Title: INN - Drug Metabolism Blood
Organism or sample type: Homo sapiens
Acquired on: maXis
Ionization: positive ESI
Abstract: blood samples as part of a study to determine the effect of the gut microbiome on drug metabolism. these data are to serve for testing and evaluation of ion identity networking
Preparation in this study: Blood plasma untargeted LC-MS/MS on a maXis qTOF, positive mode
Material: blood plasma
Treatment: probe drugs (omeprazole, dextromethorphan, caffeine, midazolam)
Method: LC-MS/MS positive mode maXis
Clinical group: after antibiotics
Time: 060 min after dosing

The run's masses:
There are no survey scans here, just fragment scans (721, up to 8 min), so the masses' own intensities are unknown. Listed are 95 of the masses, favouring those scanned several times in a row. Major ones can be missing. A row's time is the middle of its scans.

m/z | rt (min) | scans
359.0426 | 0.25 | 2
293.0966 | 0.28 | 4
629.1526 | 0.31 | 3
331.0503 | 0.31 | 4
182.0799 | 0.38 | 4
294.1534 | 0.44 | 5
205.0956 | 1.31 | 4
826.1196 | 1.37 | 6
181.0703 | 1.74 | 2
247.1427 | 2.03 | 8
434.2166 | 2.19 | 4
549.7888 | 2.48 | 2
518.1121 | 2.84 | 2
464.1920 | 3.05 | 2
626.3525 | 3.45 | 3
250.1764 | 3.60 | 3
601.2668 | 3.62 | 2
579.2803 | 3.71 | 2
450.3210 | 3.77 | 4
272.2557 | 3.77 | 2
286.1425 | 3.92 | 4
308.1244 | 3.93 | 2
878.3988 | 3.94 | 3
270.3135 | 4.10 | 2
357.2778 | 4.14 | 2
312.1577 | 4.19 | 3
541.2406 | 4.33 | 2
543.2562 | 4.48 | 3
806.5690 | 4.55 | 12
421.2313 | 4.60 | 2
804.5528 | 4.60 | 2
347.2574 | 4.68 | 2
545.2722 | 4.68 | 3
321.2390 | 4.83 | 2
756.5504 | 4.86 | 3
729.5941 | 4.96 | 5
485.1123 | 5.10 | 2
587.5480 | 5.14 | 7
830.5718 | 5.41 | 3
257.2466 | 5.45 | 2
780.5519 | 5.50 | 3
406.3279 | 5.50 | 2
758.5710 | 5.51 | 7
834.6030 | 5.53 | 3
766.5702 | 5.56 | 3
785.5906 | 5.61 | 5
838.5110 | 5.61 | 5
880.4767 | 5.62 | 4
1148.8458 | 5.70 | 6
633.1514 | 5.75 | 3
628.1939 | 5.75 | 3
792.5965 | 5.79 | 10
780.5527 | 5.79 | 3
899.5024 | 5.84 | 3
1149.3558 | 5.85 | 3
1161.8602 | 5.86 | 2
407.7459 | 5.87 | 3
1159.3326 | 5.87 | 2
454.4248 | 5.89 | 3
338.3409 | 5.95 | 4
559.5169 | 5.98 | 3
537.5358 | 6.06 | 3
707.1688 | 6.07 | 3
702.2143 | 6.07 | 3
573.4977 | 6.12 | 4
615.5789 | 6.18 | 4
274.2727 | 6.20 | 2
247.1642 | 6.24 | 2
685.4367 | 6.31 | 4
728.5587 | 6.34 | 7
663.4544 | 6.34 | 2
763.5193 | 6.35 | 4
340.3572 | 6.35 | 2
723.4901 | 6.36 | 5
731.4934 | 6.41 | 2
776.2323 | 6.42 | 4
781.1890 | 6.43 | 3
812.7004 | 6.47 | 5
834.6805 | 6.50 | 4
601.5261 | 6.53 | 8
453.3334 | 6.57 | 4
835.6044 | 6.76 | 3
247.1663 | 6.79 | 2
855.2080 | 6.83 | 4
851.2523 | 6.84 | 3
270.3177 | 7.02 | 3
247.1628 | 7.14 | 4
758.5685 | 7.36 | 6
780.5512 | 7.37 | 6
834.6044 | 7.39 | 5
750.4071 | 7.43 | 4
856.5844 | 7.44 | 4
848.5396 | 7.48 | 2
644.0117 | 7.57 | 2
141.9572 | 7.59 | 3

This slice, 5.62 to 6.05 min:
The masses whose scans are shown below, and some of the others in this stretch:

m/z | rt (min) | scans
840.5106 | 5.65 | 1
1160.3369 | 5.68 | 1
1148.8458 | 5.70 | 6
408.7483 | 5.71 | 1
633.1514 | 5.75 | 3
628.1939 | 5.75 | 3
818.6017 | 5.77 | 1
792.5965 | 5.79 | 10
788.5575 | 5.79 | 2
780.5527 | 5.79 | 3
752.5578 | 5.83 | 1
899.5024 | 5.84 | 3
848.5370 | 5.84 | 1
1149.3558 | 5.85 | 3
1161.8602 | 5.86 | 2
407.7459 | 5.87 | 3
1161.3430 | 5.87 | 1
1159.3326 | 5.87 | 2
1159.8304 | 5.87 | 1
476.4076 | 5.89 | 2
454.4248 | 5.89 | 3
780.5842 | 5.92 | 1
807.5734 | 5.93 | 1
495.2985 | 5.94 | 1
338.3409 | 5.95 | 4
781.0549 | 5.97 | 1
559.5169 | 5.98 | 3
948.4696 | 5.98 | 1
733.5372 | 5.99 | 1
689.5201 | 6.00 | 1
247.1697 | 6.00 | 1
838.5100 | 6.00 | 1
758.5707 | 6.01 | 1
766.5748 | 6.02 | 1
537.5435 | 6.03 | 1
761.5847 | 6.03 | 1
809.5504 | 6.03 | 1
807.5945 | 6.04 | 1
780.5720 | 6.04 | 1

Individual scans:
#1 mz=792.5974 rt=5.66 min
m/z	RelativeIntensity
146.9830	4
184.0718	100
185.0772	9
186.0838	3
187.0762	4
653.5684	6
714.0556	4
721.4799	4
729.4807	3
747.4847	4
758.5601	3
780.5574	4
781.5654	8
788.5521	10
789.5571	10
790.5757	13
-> Likely formula C46H82NO7P ([M+H]+, ion C46H83NO7P+). Likely class: Glycerophospholipids. A better scan would help confirm this.
Fragment ions: 184.0718 C5H15NO4P+

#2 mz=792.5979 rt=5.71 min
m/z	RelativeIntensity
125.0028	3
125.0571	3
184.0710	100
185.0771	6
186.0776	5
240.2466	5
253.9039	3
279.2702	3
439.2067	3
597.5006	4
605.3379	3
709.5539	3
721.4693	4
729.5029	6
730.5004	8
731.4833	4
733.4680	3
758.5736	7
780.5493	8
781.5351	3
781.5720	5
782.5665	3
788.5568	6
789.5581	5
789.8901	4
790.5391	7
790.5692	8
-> Tentative composition C46H83NO7P+. Likely class: Glycerophospholipids.

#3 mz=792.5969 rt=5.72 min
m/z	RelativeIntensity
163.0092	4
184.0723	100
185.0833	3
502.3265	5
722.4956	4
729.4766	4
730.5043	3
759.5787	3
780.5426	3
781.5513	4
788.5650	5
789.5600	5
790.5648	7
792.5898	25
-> A weak lead: PC O-38:6, C46H82NO7P, [M+H]+. A better scan would help confirm this.
Fragment ions: 792.5898 precursor | 502.3265 C26H49NO6P+ | 184.0723 C5H15NO4P+

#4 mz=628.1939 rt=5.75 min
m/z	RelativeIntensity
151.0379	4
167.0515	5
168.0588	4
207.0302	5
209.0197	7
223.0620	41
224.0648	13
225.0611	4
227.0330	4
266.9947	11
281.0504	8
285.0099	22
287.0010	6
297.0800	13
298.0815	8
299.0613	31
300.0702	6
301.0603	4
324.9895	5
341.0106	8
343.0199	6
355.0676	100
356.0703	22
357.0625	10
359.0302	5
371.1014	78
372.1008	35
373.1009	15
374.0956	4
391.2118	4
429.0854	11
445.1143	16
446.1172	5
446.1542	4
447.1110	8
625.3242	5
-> Likely siloxane background ion.

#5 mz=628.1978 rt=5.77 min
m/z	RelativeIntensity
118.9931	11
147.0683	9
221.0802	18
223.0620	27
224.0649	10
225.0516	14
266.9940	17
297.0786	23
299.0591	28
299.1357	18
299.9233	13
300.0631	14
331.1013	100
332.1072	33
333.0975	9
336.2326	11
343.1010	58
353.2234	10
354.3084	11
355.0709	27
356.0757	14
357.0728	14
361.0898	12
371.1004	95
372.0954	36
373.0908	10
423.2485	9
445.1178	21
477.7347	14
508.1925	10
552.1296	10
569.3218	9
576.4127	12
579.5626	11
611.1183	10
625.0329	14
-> Likely siloxane background ion. A better scan would help confirm this.

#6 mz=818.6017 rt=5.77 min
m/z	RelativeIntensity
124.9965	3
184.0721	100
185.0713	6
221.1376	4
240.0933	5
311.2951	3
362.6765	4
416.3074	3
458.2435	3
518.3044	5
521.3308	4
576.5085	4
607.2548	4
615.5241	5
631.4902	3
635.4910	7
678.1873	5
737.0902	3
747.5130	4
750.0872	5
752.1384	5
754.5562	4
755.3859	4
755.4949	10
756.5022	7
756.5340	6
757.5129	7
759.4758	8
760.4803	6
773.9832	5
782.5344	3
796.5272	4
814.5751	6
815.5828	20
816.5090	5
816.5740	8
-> Level 3: PC O-40:7 | C48H84NO7P | [M+H]+. Sum composition; the individual chains are not resolved.
Fragment ions: 756.5340 C45H75NO6P+ | 518.3044 C29H45NO5P+ | 184.0721 C5H15NO4P+

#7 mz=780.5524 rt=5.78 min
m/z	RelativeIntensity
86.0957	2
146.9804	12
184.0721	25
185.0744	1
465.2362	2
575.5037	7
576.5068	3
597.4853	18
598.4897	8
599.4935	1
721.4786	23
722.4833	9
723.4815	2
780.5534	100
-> Tentative composition C42H80NNaO8P+. Likely class: Glycerophospholipids.
Fragment ions: 780.5534 precursor | 721.4786 C39H71NaO8P+ (loss of C3H9N) | 465.2362 C23H39NaO6P+ | 146.9804 C2H5NaO4P+ | 86.0957 C5H12N+

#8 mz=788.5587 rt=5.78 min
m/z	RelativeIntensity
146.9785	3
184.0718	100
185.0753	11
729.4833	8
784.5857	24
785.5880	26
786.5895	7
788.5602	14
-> Tentative composition C44H80NNaO7P+. Likely class: Glycerophospholipids. Another ion of the same compound would help confirm this.
Fragment ions: 788.5602 precursor | 729.4833 C41H71NaO7P+ (loss of C3H9N)

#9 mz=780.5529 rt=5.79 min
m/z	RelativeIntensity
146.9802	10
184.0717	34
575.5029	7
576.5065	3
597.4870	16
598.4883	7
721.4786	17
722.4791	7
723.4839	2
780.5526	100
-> Tentative composition C42H80NNaO8P+. Likely class: Glycerophospholipids.
Fragment ions: 780.5526 precursor | 721.4786 C39H71NaO8P+ (loss of C3H9N)

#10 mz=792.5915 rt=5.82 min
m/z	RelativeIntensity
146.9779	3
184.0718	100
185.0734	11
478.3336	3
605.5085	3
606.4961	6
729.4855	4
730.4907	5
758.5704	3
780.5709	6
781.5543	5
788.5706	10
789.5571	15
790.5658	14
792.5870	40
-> Probably PC O-38:6, C46H82NO7P, as [M+H]+.
Fragment ions: 792.5870 precursor | 606.4961 C37H69NO3P+ (loss of C9H14O4) | 184.0718 C5H15NO4P+

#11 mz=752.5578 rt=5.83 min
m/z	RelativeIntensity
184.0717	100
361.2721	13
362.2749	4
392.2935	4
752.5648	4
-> Composition C43H79NO7P+; not identified further. Likely class: Glycerophospholipids.
Fragment ions: 752.5648 precursor | 361.2721 C23H37O3+ | 184.0717 C5H15NO4P+

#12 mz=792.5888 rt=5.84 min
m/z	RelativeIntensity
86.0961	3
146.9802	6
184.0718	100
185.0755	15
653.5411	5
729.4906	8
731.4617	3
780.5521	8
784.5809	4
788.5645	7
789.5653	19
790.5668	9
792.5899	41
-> Probably PC O-38:6, C46H82NO7P, as [M+H]+.
Fragment ions: 792.5899 precursor | 184.0718 C5H15NO4P+

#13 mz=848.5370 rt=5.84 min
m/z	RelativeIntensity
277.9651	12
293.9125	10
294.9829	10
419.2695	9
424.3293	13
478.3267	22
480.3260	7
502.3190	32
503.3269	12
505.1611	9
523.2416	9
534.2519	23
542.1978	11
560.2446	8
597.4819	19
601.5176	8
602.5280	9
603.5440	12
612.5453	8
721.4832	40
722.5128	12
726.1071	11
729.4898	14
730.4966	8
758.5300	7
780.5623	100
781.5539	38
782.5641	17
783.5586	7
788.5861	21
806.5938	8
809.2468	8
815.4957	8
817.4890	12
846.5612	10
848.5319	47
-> Tentative composition C45H80NNaO10P+. Another ion of the same compound would help confirm this.

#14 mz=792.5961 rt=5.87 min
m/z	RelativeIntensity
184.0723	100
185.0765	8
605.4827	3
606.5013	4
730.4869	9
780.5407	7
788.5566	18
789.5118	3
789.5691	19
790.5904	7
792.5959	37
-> Likely formula C46H82NO7P ([M+H]+, ion C46H83NO7P+). Likely class: Glycerophospholipids.
Fragment ions: 184.0723 C5H15NO4P+

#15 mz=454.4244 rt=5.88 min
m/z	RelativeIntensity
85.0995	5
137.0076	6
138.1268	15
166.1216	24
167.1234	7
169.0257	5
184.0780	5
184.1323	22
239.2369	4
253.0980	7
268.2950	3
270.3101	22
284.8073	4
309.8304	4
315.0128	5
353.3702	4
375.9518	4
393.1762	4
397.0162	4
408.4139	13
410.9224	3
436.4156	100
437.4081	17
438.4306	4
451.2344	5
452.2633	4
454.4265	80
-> Composition C28H56NO3+; not identified further. A better scan would help confirm this.
Fragment ions: 454.4265 precursor | 436.4156 C28H54NO2+ (loss of H2O) | 239.2369 C16H31O+ | 184.1323 C10H18NO2+ | 166.1216 C10H16NO+ | 138.1268 C9H16N+ | 85.0995 C6H13+

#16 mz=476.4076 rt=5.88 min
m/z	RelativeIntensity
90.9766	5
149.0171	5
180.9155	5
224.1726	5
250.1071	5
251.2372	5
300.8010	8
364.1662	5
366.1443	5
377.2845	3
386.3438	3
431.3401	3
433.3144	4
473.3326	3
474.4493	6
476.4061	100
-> Tentative composition C28H55NNaO3+. Another ion of the same compound would help confirm this.

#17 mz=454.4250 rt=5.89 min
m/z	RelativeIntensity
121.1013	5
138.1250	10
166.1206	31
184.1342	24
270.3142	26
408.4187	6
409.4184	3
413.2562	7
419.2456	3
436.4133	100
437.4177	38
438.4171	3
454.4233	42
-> [M+H]+ of C28H55NO3; a weak lead is 10-(octadecylamino)-10-oxodecanoic acid, CCCCCCCCCCCCCCCCCCNC(=O)CCCCCCCCC(=O)O or something close to it. Likely class: Fatty Acyls.
Fragment ions: 454.4233 precursor | 436.4133 C28H54NO2+ (loss of H2O) | 408.4187 C27H54NO+ (loss of CH2O2) | 270.3142 C18H40N+ (loss of C10H16O3) | 184.1342 C10H18NO2+ | 121.1013 C9H13+

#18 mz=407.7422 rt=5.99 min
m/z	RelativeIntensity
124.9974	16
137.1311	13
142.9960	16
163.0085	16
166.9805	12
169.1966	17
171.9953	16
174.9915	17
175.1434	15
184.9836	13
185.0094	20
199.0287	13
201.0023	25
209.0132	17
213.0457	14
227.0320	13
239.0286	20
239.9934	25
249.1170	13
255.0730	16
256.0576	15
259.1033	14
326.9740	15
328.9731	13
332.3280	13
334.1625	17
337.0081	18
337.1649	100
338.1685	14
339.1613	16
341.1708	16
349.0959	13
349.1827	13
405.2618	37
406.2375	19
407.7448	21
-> Low-mass fragments fit 169.1966 C12H25+, 142.9960 C5H3O5+. Formula: undetermined. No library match.

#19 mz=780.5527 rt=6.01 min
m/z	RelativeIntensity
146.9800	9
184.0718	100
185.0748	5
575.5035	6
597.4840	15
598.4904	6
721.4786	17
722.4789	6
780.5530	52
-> Tentative composition C42H80NNaO8P+. Likely class: Glycerophospholipids.
Fragment ions: 780.5530 precursor | 721.4786 C39H71NaO8P+ (loss of C3H9N)

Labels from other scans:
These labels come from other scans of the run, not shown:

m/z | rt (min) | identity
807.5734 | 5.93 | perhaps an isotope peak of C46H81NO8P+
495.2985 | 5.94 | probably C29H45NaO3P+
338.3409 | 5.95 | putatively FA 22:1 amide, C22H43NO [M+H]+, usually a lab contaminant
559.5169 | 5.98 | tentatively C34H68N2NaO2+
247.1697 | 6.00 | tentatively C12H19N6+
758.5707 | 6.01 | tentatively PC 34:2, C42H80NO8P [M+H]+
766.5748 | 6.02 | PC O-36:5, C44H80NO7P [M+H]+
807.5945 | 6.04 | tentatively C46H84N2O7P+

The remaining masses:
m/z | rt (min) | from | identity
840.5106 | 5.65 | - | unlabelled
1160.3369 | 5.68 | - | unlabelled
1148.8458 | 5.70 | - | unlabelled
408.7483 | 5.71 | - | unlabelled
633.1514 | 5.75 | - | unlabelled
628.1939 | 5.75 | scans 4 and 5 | probably a siloxane background ion
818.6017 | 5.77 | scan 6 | PC O-40:7, C48H84NO7P [M+H]+
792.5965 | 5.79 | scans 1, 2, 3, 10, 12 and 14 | likely PC O-38:6, C46H82NO7P [M+H]+
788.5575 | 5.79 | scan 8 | tentatively C44H80NNaO7P+
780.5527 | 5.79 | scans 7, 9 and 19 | tentatively C42H80NNaO8P+
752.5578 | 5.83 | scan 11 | C43H79NO7P+
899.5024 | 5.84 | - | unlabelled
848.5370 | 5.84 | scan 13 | tentatively C45H80NNaO10P+
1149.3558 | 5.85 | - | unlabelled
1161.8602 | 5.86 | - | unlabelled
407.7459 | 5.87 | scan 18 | unlabelled
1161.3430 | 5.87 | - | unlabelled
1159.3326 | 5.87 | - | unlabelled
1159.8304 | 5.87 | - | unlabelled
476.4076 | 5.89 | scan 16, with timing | probably [M+Na]+ of the molecule that gives 454.4248 (tentatively 10-(octadecylamino)-10-oxodecanoic acid or an isomer), usually a lab contaminant
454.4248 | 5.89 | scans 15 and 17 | tentatively 10-(octadecylamino)-10-oxodecanoic acid or an isomer, C28H55NO3 [M+H]+, usually a lab contaminant
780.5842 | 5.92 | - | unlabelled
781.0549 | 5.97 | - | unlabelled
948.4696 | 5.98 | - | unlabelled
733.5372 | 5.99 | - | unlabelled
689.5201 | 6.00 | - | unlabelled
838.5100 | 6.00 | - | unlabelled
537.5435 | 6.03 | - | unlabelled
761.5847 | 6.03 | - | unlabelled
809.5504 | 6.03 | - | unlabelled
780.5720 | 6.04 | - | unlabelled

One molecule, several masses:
- At 5.89 min, 2 masses probably come from one molecule, tentatively 10-(octadecylamino)-10-oxodecanoic acid or an isomer (C28H55NO3), usually a lab contaminant: 454.4248 [M+H]+ and 476.4076 [M+Na]+.